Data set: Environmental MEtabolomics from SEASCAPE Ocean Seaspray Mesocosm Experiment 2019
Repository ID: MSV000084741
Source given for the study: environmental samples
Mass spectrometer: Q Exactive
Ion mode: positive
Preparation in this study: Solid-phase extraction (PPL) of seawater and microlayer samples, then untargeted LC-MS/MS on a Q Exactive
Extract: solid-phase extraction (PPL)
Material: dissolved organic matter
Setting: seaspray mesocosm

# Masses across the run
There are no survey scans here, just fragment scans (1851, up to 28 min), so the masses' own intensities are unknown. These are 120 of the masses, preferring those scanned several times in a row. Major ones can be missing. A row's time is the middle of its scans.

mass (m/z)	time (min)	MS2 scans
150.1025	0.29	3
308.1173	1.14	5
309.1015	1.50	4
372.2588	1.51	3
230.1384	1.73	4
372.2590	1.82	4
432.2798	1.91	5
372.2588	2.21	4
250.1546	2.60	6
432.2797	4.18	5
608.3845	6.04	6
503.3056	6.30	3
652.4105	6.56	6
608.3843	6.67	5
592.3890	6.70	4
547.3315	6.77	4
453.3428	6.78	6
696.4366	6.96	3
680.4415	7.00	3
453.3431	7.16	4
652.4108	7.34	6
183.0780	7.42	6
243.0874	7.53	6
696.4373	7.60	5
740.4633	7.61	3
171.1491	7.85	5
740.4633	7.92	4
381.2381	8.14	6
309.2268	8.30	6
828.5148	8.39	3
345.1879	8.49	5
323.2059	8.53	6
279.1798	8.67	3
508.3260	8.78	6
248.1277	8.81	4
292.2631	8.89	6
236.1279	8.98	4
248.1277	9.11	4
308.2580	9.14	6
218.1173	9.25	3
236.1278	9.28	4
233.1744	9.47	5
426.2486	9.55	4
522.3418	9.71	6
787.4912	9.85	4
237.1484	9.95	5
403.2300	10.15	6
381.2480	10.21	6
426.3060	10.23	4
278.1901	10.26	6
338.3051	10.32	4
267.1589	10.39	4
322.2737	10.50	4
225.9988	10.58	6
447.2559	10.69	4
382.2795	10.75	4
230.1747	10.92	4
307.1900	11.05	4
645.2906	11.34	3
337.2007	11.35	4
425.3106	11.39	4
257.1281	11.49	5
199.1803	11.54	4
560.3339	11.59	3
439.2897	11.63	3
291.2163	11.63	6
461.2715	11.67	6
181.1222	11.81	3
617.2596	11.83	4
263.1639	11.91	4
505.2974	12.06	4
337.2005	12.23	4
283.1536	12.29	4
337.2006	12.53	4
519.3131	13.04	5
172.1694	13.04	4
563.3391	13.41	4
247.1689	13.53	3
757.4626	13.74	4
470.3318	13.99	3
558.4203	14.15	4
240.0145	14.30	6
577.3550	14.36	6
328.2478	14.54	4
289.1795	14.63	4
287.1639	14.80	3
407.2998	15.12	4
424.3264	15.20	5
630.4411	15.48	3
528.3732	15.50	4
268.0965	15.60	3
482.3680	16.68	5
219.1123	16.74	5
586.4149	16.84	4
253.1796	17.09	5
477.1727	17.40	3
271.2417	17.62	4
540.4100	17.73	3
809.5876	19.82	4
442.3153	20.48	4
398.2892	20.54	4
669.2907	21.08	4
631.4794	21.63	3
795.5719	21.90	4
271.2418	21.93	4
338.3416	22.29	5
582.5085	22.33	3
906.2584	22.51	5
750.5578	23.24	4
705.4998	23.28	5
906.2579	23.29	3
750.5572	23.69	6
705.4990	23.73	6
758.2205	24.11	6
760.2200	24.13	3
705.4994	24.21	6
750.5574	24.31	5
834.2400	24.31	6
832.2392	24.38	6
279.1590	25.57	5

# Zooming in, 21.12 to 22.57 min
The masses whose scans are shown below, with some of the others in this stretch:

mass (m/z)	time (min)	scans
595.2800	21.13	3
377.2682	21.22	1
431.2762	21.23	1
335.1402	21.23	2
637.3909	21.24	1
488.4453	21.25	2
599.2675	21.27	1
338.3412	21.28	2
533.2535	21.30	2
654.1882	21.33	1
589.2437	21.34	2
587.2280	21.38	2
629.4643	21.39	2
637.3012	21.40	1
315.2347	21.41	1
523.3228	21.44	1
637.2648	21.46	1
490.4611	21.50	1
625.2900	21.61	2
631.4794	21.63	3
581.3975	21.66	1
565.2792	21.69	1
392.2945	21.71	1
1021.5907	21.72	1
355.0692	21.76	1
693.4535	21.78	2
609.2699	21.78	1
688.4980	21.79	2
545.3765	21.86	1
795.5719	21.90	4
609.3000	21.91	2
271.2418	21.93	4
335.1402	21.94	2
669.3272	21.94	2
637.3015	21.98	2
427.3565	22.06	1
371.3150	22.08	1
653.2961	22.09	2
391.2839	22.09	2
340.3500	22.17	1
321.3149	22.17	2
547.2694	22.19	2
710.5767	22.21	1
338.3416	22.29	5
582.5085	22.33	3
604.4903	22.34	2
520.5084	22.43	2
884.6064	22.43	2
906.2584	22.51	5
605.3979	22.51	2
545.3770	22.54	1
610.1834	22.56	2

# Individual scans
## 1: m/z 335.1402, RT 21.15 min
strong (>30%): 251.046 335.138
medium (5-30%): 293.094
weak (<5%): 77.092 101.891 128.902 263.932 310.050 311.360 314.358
Likely formula C18H23O4P ([M+H]+, ion C18H24O4P+). Class: Organic phosphoric acids and derivatives. A better scan would help confirm this.
Ranked candidates for C18H23O4P [M+H]+: bis(2-propan-2-ylphenyl) hydrogen phosphate, CC(C)c1ccccc1OP(=O)(O)Oc1ccccc1C(C)C, p=6%; bis(4-propan-2-ylphenyl) hydrogen phosphate, CC(C)c1ccc(OP(=O)(O)Oc2ccc(C(C)C)cc2)cc1, p=6%; bis(3-propan-2-ylphenyl) hydrogen phosphate, CC(C)c1cccc(OP(=O)(O)Oc2cccc(C(C)C)c2)c1, p=6%; something else, p=82%
Assigned peaks: 251.046 = C12H12O4P+; 293.094 = C15H18O4P+; 335.138 = precursor

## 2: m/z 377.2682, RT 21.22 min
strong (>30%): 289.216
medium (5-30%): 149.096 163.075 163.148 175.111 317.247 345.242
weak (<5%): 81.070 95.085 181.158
Ion formula C23H37O4+; adduct and structure open.
Assigned peaks: 95.085 = C7H11+; 149.096 = C10H13O+; 163.075 = C10H11O2+; 163.148 = C12H19+; 175.111 = C12H15O+; 289.216 = C19H29O2+; 317.247 = C21H33O2+; 345.242 = C22H33O3+

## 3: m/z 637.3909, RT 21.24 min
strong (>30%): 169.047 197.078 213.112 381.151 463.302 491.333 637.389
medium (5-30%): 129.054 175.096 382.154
Best ion formula, uncertain: C33H58NaO10+.
Assigned peaks: 129.054 = C6H9O3+; 169.047 = C6H10NaO4+; 175.096 = C8H15O4+; 197.078 = C8H14NaO4+; 213.112 = C11H17O4+; 381.151 = C17H26NaO8+; 463.302 = C25H44NaO6+; 491.333 = C27H48NaO6+; 637.389 = precursor

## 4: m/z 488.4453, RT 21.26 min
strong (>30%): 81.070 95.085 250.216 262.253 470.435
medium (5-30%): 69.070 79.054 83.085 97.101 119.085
Ion formula C32H58NO2+; adduct and structure open.
Assigned peaks: 69.070 = C5H9+; 79.054 = C6H7+; 81.070 = C6H9+; 83.085 = C6H11+; 95.085 = C7H11+; 97.101 = C7H13+; 119.085 = C9H11+; 250.216 = C16H28NO+; 262.253 = C18H32N+; 470.435 = C32H56NO+

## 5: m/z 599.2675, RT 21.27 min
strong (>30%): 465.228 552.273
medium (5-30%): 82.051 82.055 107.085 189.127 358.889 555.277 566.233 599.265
Mass differences fit CO2 to 555.277. Fragments with one fitting formula: 107.085 C8H11+.

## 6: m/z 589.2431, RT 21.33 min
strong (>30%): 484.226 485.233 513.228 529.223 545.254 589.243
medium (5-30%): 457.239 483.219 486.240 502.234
Mass differences fit CO2 to 545.254, C2H4O2 to 529.223.

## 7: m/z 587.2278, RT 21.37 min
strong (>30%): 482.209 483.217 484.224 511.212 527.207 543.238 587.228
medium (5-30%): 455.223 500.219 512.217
Best ion formula, uncertain: C35H31N4O5+. A better scan would help confirm this.
Ranked candidates for C35H30N4O5 [M+H]+: C=CC1=C(C)c2cc3[nH]c(c(C=CC(=O)O)c3C)c3c4nc(cc5[nH]c(cc1n2)c(C)c5C=C)C(C)=C4C(=O)C3C(=O)OC, p=27%; something else, p=73%
Assigned peaks: 455.223 = C31H27N4+; 511.212 = C33H27N4O2+; 527.207 = C33H27N4O3+; 543.238 = C34H31N4O3+; 587.228 = precursor

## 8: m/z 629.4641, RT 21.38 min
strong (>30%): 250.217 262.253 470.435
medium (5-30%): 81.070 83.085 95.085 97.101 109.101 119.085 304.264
Likely formula C34H65N2O6P ([M+H]+, ion C34H66N2O6P+).
Assigned peaks: 81.070 = C6H9+; 83.085 = C6H11+; 95.085 = C7H11+; 97.101 = C7H13+; 109.101 = C8H13+; 119.085 = C9H11+; 250.217 = C16H28NO+; 262.253 = C18H32N+; 470.435 = C32H56NO+

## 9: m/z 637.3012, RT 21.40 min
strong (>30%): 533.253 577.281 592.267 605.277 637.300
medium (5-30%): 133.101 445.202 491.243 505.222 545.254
Likely formula C37H40N4O6 ([M+H]+, ion C37H41N4O6+). Class: Tetrapyrroles and derivatives.
Ranked candidates for C37H40N4O6 [M+H]+: C=CC1=C(C)C2=CC3=NC(=C(CC(=O)OC)C4=NC(=CC5=NC(=CC1=N2)C(C)=C5CC)C(C)=C4C(=O)OC)C(CCC(=O)OC)C3C, p=16%; CCC1=C(C)C2=NC1=CC1=C(C)C3=C(O)C(C)(C(=O)OC)C(=C4NC(=CC5=NC(=C2)C(CC=O)=C5C)C(C)C4CCC(=O)OC)C3=N1, p=5%; something else, p=79%
Assigned peaks: 133.101 = C10H13+; 491.243 = C31H31N4O2+; 505.222 = C31H29N4O3+; 533.253 = C33H33N4O3+; 545.254 = C34H33N4O3+; 577.281 = C35H37N4O4+; 637.300 = precursor

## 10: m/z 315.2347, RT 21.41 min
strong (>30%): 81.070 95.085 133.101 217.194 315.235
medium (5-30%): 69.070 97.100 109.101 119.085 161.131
Tentative formulas, best first: C18H35O2S+ 0.76. Under C18H35O2S+: assigned ions: 217.194 C16H25+, 161.131 C12H17+, 133.101 C10H13+, 119.085 C9H11+, 109.101 C8H13+, 97.100 C7H13+, 95.085 C7H11+, 81.070 C6H9+, 69.070 C5H9+.

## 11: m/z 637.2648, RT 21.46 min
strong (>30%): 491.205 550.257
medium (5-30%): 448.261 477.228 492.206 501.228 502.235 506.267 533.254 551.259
Best ion formula, uncertain: C36H37N4O7+. This spectrum alone may not be enough to confirm it.
Assigned peaks: 448.261 = C30H32N4+•; 491.205 = C29H31O7+; 550.257 = C35H36NO5+

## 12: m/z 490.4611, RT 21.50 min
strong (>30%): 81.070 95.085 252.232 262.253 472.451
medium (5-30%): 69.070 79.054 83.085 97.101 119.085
Ion formula C32H60NO2+; adduct and structure open.
Assigned peaks: 69.070 = C5H9+; 79.054 = C6H7+; 81.070 = C6H9+; 83.085 = C6H11+; 95.085 = C7H11+; 97.101 = C7H13+; 119.085 = C9H11+; 252.232 = C16H30NO+; 262.253 = C18H32N+; 472.451 = C32H58NO+

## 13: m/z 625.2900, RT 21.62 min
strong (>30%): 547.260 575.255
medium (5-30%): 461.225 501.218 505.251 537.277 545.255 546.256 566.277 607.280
Best formula C35H42F2N2O4S as [M+H]+; not identified further.
Assigned peaks: 537.277 = C31H41N2O4S+; 546.256 = C34H36F2O4+•; 575.255 = C34H37F2N2O2S+; 607.280 = C35H41F2N2O3S+

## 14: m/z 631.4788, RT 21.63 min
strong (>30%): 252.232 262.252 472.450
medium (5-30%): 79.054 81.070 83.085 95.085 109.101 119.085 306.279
Lipid PE-Cer 32:2;O2 (C34H67N2O6P, [M+H]+); chains and positions are not fixed.
Assigned peaks: 79.054 = C6H7+; 81.070 = C6H9+; 83.085 = C6H11+; 95.085 = C7H11+; 109.101 = C8H13+; 119.085 = C9H11+; 252.232 = C16H30NO+; 262.252 = C18H32N+; 306.279 = C20H36NO+; 472.450 = C32H58NO+

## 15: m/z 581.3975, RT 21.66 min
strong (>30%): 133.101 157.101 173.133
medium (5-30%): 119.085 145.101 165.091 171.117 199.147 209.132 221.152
Likely formula C40H52O3 ([M+H]+, ion C40H53O3+).
Assigned peaks: 119.085 = C9H11+; 133.101 = C10H13+; 145.101 = C11H13+; 157.101 = C12H13+; 165.091 = C10H13O2+; 171.117 = C13H15+; 173.133 = C13H17+; 199.147 = C15H19+; 209.132 = C16H17+

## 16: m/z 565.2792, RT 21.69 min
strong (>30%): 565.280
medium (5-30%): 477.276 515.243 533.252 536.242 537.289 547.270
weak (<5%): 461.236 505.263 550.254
Likely formula C34H36N4O4 ([M+H]+, ion C34H37N4O4+). Class: Tetrapyrroles and derivatives.
Assigned peaks: 461.236 = C32H31NO2+•; 515.243 = C33H31N4O2+; 533.252 = C33H33N4O3+; 536.242 = C32H32N4O4+•; 547.270 = C34H35N4O3+; 565.280 = precursor

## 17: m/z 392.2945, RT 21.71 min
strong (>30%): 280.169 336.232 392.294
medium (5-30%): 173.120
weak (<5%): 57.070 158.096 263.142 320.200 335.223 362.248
Likely formula C27H37NO ([M+H]+, ion C27H38NO+).
Assigned peaks: 263.142 = C19H19O+; 280.169 = C19H22NO+; 336.232 = C23H30NO+; 392.294 = precursor

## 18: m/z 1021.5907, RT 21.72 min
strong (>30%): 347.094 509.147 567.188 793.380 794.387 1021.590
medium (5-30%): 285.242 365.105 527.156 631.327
No confident match or formula.

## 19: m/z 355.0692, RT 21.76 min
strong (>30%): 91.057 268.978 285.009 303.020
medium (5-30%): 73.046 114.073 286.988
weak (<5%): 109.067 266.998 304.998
Reads as siloxane background ion.

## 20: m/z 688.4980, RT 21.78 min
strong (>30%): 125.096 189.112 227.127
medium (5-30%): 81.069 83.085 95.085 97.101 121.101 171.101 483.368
Best ion formula, uncertain: C37H70NO10+.
Assigned peaks: 81.069 = C6H9+; 83.085 = C6H11+; 95.085 = C7H11+; 97.101 = C7H13+; 121.101 = C9H13+; 125.096 = C8H13O+; 171.101 = C9H15O3+; 189.112 = C9H17O4+; 227.127 = C12H19O4+; 483.368 = C28H51O6+

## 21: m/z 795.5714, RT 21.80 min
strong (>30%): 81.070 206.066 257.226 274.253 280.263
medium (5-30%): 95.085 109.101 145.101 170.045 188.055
Fragments with one fitting formula: 145.101 C11H13+, 109.101 C8H13+, 95.085 C7H11+, 81.070 C6H9+.

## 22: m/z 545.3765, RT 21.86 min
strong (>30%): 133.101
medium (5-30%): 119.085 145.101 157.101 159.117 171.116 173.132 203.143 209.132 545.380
Likely formula C40H48O ([M+H]+, ion C40H49O+).
Assigned peaks: 119.085 = C9H11+; 133.101 = C10H13+; 145.101 = C11H13+; 157.101 = C12H13+; 159.117 = C12H15+; 171.116 = C13H15+; 173.132 = C13H17+; 203.143 = C14H19O+; 209.132 = C16H17+; 545.380 = precursor

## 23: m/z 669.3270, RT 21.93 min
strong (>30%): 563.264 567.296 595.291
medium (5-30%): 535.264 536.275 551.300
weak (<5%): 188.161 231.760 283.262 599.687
Likely formula C38H44N4O7 ([M+H]+, ion C38H45N4O7+).
Ranked candidates for C38H44N4O7 [M+H]+: CCc1c(C)c2[nH]c1=Cc1[nH]c3c(c1C)C(=O)C(C)(C(=O)OC)C3=C1NC(=Cc3[nH]c(c(CC(=O)OC)c3C)C=2)C(C)C1CCC(=O)OC, p=23%; something else, p=77%
Assigned peaks: 536.275 = C30H38N3O6+; 563.264 = C34H35N4O4+; 567.296 = C34H39N4O4+; 595.291 = C35H39N4O5+

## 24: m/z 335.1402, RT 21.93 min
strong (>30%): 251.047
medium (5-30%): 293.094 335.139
Likely formula C18H23O4P ([M+H]+, ion C18H24O4P+).
Ranked candidates for C18H23O4P [M+H]+: bis(2-propan-2-ylphenyl) hydrogen phosphate, CC(C)c1ccccc1OP(=O)(O)Oc1ccccc1C(C)C, p=6%; bis(4-propan-2-ylphenyl) hydrogen phosphate, CC(C)c1ccc(OP(=O)(O)Oc2ccc(C(C)C)cc2)cc1, p=6%; bis(3-propan-2-ylphenyl) hydrogen phosphate, CC(C)c1cccc(OP(=O)(O)Oc2cccc(C(C)C)c2)c1, p=6%; something else, p=82%
Assigned peaks: 251.047 = C12H12O4P+; 293.094 = C15H18O4P+; 335.139 = precursor

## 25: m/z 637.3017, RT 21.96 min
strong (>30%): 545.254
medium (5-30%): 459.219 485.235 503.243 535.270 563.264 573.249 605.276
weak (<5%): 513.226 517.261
Likely formula C37H40N4O6 ([M+H]+, ion C37H41N4O6+).
Ranked candidates for C37H40N4O6 [M+H]+: C=Cc1c(C)c2cc3nc(c(CC(=O)OC)c4nc(cc5[nH]c(cc1[nH]2)c(C)c5CC)C(C)=C4C(=O)OC)C(=CCC(=O)OC)C3C, p=26%; C=Cc1c(C)c2cc3nc(c(CCC(=O)OC)c4nc(cc5[nH]c(cc1[nH]2)c(C)c5CC)C(C)=C4C(=O)OC)C(CCC(=O)O)=C3C, p=3%; something else, p=71%
Assigned peaks: 513.226 = C32H33O6+; 535.270 = C33H35N4O3+; 545.254 = C34H33N4O3+; 563.264 = C34H35N4O4+; 573.249 = C35H33N4O4+; 605.276 = C36H37N4O5+

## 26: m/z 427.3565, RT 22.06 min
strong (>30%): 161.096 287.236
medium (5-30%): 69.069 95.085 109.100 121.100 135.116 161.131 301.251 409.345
Likely formula C29H46O2 ([M+H]+, ion C29H47O2+).
Assigned peaks: 69.069 = C5H9+; 95.085 = C7H11+; 109.100 = C8H13+; 135.116 = C10H15+; 161.096 = C11H13O+; 161.131 = C12H17+; 287.236 = C20H31O+; 301.251 = C21H33O+; 409.345 = C29H45O+

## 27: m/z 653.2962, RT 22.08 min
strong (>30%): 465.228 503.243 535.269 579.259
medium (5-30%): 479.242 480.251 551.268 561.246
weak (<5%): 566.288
Likely formula C37H40N4O7 ([M+H]+, ion C37H41N4O7+).
Ranked candidates for C37H40N4O7 [M+H]+: C=Cc1c(C)c2cc3nc(c4c5nc(cc6[nH]c(cc1[nH]2)c(C)c6CC)C(C)=C5C(=O)OC4(OC)C(=O)OC)C(CCC(=O)OC)C3C, p=30%; C=Cc1c2[nH]c(c1C)C=C1N=C(C(=C(O)C(=O)OC)C3=NC(=CC4=NC(=C2)C(C)=C4CC)C(C)=C3C(=O)OC)C(CCC(=O)OC)C1C, p=24%; CCC1=C(C=O)c2cc3[nH]c(cc4nc(c5c6[nH]c(cc1n2)c(C)c6C(=O)C5(OC)C(=O)OC)C(CCC(=O)OC)C4C)c(C)c3CC (in silico), p=3%; something else, p=43%
Assigned peaks: 579.259 = C34H35N4O5+

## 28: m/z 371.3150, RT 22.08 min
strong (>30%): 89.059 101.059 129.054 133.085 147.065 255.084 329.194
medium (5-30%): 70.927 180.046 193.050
Ion formula C22H43O4+; adduct and structure open.
Assigned peaks: 101.059 = C5H9O2+; 129.054 = C6H9O3+; 147.065 = C6H11O4+

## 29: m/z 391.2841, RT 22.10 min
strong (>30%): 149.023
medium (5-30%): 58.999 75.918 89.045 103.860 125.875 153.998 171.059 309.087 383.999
Likely formula C24H38O4 ([M+H]+, ion C24H39O4+).
Ranked candidates for C24H38O4 [M+H]+: Diisooctyl phthalate, CC(C)CCCCCOC(=O)c1ccccc1C(=O)OCCCCCC(C)C, p=4%; Dioctyl Phthalate, CCCCCCCCOC(=O)c1ccccc1C(=O)OCCCCCCCC, p=4%; Di-n-2-propylpentylphthalate, CCCC(CCC)COC(=O)c1ccccc1C(=O)OCC(CCC)CCC, p=4%; something else, p=88%
Assigned peaks: 149.023 = C8H5O3+

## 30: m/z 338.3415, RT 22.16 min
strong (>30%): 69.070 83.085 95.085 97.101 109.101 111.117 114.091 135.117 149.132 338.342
[M+H]+ of FA 22:1 amide, C22H43NO; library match, given at the level the spectrum supports.
Assigned peaks: 69.070 = C5H9+; 83.085 = C6H11+; 95.085 = C7H11+; 97.101 = C7H13+; 109.101 = C8H13+; 111.117 = C8H15+; 114.091 = C6H12NO+; 135.117 = C10H15+; 149.132 = C11H17+; 338.342 = precursor

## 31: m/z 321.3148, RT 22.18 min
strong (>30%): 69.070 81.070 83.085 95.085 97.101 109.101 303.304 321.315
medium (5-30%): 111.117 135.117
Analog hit: FA 18:1 | [M+H-H2O]+ | delta +56.0626 | +C4H8. Ion formula C22H41O+. Suggests C4H8 more (longer chain).
Assigned peaks: 69.070 = C5H9+; 81.070 = C6H9+; 83.085 = C6H11+; 95.085 = C7H11+; 97.101 = C7H13+; 109.101 = C8H13+; 111.117 = C8H15+; 135.117 = C10H15+; 303.304 = C22H39+; 321.315 = precursor

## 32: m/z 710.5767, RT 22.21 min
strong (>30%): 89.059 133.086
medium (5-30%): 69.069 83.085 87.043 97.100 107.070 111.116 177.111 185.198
Best ion formula, uncertain: C38H80NO10+.
Assigned peaks: 69.069 = C5H9+; 83.085 = C6H11+; 87.043 = C4H7O2+; 97.100 = C7H13+; 107.070 = C4H11O3+; 111.116 = C8H15+

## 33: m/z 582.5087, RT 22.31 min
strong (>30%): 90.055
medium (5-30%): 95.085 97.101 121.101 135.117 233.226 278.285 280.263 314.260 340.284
Ion formula C35H68NO5+; adduct and structure open.
Assigned peaks: 90.055 = C3H8NO2+; 95.085 = C7H11+; 97.101 = C7H13+; 121.101 = C9H13+; 135.117 = C10H15+; 233.226 = C17H29+; 278.285 = C19H36N+; 280.263 = C18H34NO+; 340.284 = C20H38NO3+

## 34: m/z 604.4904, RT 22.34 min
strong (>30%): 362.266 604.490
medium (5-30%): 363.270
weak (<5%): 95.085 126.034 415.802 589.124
Likely formula C35H67NO5 ([M+Na]+, ion C35H67NNaO5+). Class: Carboxylic acids and derivatives. Another ion of the same compound would help confirm this.
Assigned peaks: 362.266 = C20H37NNaO3+; 604.490 = precursor

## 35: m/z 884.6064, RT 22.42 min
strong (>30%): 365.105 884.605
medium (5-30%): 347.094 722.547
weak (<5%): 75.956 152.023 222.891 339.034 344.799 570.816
Probably Hex2Cer 34:1;O2, C46H87NO13, as [M+Na]+. A better scan would help confirm this.
Assigned peaks: 347.094 = C12H20NaO10+; 365.105 = C12H22NaO11+; 884.605 = precursor

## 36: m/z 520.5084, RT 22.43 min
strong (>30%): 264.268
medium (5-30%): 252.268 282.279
Level 3: Cer 18:1;O2/16:0 | C34H67NO3 | [M+H-H2O]+.
Assigned peaks: 252.268 = C17H34N+; 264.268 = C18H34N+; 282.279 = C18H36NO+

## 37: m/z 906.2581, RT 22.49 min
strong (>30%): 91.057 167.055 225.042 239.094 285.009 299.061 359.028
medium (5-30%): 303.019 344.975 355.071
Reads as siloxane background ion.

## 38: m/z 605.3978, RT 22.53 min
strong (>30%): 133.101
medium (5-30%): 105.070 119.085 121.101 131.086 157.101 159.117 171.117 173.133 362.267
Best ion formula, uncertain: C42H53O3+.
Assigned peaks: 105.070 = C8H9+; 119.085 = C9H11+; 121.101 = C9H13+; 131.086 = C10H11+; 133.101 = C10H13+; 157.101 = C12H13+; 159.117 = C12H15+; 171.117 = C13H15+; 173.133 = C13H17+

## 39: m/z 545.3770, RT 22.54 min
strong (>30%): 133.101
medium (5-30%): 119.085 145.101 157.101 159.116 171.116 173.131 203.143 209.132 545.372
Likely formula C40H48O ([M+H]+, ion C40H49O+). Class: Prenol lipids.
Assigned peaks: 119.085 = C9H11+; 133.101 = C10H13+; 145.101 = C11H13+; 157.101 = C12H13+; 159.116 = C12H15+; 171.116 = C13H15+; 173.131 = C13H17+; 203.143 = C14H19O+; 209.132 = C16H17+; 545.372 = precursor

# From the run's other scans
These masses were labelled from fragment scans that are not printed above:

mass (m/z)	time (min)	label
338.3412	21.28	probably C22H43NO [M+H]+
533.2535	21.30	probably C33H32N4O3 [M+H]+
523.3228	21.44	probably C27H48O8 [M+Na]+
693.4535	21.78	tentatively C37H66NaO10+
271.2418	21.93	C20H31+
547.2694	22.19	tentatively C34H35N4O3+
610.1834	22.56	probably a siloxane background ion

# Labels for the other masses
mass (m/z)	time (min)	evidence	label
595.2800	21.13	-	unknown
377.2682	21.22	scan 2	C23H37O4+
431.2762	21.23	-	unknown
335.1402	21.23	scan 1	probably C18H23O4P [M+H]+
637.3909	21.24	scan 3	tentatively C33H58NaO10+
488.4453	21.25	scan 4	C32H58NO2+
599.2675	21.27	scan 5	unknown
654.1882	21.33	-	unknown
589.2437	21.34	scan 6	unknown
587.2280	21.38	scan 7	tentatively C35H31N4O5+
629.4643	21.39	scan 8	probably C34H65N2O6P [M+H]+
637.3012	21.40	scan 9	probably C37H40N4O6 [M+H]+
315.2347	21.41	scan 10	unknown
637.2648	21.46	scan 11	tentatively C36H37N4O7+
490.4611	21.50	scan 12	C32H60NO2+
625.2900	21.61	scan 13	probably C35H42F2N2O4S [M+H]+
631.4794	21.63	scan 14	PE-Cer 32:2;O2, C34H67N2O6P [M+H]+
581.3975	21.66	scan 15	probably C40H52O3 [M+H]+
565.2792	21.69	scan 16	probably C34H36N4O4 [M+H]+
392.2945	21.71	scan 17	probably C27H37NO [M+H]+
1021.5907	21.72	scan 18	unknown
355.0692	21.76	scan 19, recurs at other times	probably a siloxane background ion (perhaps background, or a peak's tail)
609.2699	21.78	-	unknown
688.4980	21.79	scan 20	tentatively C37H70NO10+
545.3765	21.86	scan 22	probably C40H48O [M+H]+
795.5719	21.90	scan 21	unknown
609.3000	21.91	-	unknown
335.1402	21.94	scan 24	probably C18H23O4P [M+H]+
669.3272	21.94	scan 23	probably C38H44N4O7 [M+H]+
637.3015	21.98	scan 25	probably C37H40N4O6 [M+H]+
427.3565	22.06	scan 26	probably C29H46O2 [M+H]+
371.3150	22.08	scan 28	C22H43O4+
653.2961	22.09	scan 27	probably C37H40N4O7 [M+H]+
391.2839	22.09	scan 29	probably C24H38O4 [M+H]+
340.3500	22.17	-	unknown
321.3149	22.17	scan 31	C22H41O+
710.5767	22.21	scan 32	tentatively C38H80NO10+
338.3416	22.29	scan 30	putatively FA 22:1 amide, C22H43NO [M+H]+, usually a lab contaminant
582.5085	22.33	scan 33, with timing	probably [M+H]+ of the molecule that gives 604.4903 (C35H67NO5)
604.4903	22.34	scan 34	probably C35H67NO5 [M+Na]+
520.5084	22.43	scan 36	Cer 18:1;O2/16:0, C34H67NO3 [M+H-H2O]+
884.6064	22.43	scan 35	likely Hex2Cer 34:1;O2, C46H87NO13 [M+Na]+
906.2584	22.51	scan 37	probably a siloxane background ion
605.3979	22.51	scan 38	tentatively C42H53O3+
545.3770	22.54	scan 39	probably C40H48O [M+H]+

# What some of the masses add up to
- At 22.34 min, 2 masses probably come from one molecule, C35H67NO5: 604.4903 [M+Na]+ and 582.5085 [M+H]+.